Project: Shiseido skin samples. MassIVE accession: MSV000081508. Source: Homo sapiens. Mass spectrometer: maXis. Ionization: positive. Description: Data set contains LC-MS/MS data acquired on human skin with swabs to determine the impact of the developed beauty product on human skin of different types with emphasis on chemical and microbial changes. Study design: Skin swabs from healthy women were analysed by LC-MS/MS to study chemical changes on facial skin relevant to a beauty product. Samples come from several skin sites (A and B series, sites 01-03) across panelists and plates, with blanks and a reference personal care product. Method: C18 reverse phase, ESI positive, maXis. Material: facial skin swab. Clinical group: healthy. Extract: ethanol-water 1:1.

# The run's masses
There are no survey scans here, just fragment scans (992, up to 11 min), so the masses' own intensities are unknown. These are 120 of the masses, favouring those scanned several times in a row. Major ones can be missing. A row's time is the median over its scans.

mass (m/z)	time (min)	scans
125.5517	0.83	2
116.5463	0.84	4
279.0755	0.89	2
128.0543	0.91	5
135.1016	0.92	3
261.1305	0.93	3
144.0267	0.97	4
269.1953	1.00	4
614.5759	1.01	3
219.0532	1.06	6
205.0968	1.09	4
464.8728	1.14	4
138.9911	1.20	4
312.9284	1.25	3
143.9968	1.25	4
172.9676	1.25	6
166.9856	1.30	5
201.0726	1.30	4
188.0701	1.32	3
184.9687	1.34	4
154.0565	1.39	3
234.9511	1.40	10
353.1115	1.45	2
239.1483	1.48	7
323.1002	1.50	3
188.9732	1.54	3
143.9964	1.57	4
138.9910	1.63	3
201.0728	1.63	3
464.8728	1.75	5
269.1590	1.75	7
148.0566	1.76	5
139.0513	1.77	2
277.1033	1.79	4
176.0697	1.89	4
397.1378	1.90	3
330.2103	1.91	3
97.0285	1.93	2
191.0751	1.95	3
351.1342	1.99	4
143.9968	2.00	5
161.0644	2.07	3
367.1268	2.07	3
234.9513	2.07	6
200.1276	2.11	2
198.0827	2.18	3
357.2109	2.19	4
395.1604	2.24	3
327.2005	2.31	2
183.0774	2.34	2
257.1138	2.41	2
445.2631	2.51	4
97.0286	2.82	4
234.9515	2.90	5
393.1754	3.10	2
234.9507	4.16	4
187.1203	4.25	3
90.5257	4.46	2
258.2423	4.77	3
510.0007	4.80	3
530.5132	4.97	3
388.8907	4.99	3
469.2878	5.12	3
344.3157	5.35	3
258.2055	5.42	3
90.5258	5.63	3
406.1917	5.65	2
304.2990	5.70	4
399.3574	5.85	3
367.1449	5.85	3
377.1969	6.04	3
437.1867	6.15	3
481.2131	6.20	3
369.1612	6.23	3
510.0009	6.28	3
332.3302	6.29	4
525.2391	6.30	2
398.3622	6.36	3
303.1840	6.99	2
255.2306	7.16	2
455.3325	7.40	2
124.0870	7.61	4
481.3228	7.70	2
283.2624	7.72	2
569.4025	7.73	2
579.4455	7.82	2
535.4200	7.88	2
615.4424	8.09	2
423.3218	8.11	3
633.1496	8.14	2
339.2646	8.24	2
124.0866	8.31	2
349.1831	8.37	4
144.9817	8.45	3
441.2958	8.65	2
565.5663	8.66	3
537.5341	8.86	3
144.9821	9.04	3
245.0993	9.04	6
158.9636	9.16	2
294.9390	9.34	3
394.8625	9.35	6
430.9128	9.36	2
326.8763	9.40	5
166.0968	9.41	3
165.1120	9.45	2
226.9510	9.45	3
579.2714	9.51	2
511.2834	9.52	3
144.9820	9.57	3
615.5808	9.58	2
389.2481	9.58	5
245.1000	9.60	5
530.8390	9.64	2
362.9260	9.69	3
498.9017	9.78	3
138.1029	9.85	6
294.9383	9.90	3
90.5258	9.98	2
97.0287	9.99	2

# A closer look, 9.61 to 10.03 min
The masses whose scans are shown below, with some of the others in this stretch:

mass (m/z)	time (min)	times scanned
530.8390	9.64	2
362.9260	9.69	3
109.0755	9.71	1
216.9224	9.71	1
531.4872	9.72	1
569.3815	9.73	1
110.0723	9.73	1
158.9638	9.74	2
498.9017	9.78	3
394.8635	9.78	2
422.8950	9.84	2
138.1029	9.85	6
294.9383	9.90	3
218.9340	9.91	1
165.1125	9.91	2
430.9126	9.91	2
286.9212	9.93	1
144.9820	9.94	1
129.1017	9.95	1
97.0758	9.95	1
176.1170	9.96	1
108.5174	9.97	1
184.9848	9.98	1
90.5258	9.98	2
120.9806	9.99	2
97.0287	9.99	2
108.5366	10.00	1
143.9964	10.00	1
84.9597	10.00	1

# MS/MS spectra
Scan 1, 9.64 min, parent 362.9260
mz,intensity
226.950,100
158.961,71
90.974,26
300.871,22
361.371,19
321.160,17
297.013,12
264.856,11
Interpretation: Reads as salt cluster ion.

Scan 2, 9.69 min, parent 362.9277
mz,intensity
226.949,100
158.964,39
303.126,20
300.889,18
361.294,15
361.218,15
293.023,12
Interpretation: Reads as salt cluster ion. A better scan would help confirm this.

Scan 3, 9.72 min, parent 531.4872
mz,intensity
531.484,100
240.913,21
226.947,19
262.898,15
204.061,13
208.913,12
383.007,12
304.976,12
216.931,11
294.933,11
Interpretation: Ion formula C32H64N2NaO2+; adduct and structure open. This ion alone may not settle the call. Some main peaks are unassigned, so the spectrum may be mixed.

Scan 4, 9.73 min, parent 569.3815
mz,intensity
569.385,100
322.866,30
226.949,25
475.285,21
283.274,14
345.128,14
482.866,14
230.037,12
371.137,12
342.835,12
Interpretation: Ion formula C33H54NaO6+; adduct and structure open. This ion alone may not settle the call. Some main peaks are unassigned, so the spectrum may be mixed.

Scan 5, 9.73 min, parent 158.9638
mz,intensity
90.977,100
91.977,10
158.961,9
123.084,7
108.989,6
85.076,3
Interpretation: Reads as salt cluster ion. A better scan would help confirm this.

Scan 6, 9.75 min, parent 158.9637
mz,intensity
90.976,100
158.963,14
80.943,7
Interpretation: Reads as salt cluster ion. A better scan would help confirm this.

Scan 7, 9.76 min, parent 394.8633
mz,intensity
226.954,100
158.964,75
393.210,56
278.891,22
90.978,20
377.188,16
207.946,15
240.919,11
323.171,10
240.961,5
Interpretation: Reads as inorganic or metal-containing ion.

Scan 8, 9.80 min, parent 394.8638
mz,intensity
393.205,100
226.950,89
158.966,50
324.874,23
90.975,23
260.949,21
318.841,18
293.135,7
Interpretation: Reads as inorganic or metal-containing ion.

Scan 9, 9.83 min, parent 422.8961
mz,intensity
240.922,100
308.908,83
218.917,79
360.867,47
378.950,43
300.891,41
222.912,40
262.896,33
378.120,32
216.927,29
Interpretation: Ranked ion formulas (unconfirmed): C11H8BrN2O7S2+ 0.20. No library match.

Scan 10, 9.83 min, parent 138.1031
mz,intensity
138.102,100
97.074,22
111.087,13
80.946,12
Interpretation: Best ion formula, uncertain: C7H12N3+. A better scan would help confirm this.

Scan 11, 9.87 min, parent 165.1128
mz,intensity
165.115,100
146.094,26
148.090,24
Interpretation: Best ion formula, uncertain: C8H13N4+. A better scan would help confirm this.

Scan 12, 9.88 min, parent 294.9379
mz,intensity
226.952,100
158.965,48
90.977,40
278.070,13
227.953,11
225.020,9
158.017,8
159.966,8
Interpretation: Reads as salt cluster ion.

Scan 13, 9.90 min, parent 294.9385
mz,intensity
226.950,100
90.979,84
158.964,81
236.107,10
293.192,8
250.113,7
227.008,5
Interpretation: Reads as salt cluster ion.

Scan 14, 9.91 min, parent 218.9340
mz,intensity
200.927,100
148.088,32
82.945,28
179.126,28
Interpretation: Reads as inorganic or metal-containing ion. A better scan would help confirm this.

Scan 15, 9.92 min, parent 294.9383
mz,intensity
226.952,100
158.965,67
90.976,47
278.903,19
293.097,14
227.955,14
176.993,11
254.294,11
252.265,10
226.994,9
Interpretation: Reads as salt cluster ion.

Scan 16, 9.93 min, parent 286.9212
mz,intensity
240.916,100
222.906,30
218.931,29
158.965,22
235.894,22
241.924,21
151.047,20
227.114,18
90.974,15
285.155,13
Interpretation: Reads as inorganic or metal-containing ion. A better scan would help confirm this.

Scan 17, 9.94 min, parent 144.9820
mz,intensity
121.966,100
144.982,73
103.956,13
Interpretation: Reads as inorganic or metal-containing ion.

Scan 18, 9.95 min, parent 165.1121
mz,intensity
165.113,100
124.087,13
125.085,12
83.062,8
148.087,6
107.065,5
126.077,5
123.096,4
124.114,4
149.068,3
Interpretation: Best ion formula, uncertain: C8H13N4+. A better scan would help confirm this.

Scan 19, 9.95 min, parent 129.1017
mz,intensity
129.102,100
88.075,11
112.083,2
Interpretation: Ion formula C6H13N2O+; adduct and structure open. A better scan would help confirm this.
Annotated peaks: 88.075 = C4H10NO+ (loss of C2H3N); 129.102 = C6H13N2O+ (precursor)

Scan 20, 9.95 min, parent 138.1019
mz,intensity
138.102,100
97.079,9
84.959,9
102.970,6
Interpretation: Best ion formula, uncertain: C7H12N3+.

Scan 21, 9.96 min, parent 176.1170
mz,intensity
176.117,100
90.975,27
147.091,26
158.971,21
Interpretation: Ion formula C10H14N3+; adduct and structure open. A better scan would help confirm this.

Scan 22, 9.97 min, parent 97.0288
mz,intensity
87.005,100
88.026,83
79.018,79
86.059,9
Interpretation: Best ion formula, uncertain: C5H5O2+. A better scan would help confirm this.

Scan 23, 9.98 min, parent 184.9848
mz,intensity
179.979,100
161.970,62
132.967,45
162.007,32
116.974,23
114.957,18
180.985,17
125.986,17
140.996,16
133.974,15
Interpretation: Reads as inorganic or metal-containing ion.

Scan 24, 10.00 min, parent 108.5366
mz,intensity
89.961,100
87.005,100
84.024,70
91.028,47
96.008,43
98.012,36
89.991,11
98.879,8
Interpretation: Reads as inorganic or metal-containing ion. A better scan would help confirm this.

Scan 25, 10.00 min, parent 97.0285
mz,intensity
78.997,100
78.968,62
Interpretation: Best ion formula, uncertain: C5H5O2+. A better scan would help confirm this.

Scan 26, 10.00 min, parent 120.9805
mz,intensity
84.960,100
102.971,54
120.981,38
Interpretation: Neutral losses: H2O to 102.971, 2 H2O to 84.960. Formula: undetermined. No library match.

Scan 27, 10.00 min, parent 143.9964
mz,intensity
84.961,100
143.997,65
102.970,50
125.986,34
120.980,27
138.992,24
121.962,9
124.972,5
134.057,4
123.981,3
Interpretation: Reads as inorganic or metal-containing ion.

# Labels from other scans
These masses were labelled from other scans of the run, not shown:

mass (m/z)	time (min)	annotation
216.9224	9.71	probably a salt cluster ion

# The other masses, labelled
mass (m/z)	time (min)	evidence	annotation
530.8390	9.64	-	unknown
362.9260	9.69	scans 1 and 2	probably a salt cluster ion
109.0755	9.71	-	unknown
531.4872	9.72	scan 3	probably C32H64N2NaO2+ (the spectrum may be mixed)
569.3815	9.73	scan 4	probably C33H54NaO6+ (the spectrum may be mixed)
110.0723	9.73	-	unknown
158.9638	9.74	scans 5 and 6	probably a salt cluster ion
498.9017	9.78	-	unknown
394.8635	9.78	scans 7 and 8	probably an inorganic or metal-containing ion
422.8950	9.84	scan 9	unknown
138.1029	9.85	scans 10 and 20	tentatively C7H12N3+
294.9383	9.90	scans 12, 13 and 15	probably a salt cluster ion
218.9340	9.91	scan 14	probably an inorganic or metal-containing ion
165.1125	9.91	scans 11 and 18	tentatively C8H13N4+
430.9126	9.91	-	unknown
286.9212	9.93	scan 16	probably an inorganic or metal-containing ion
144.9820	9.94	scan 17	probably an inorganic or metal-containing ion
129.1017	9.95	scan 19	probably C6H13N2O+
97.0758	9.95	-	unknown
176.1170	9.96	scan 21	probably C10H14N3+
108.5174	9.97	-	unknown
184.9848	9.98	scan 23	probably an inorganic or metal-containing ion
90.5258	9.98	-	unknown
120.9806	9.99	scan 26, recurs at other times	unknown (perhaps background, or a peak's tail)
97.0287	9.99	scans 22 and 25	tentatively C5H5O2+
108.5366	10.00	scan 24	probably an inorganic or metal-containing ion
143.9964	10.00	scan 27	probably an inorganic or metal-containing ion
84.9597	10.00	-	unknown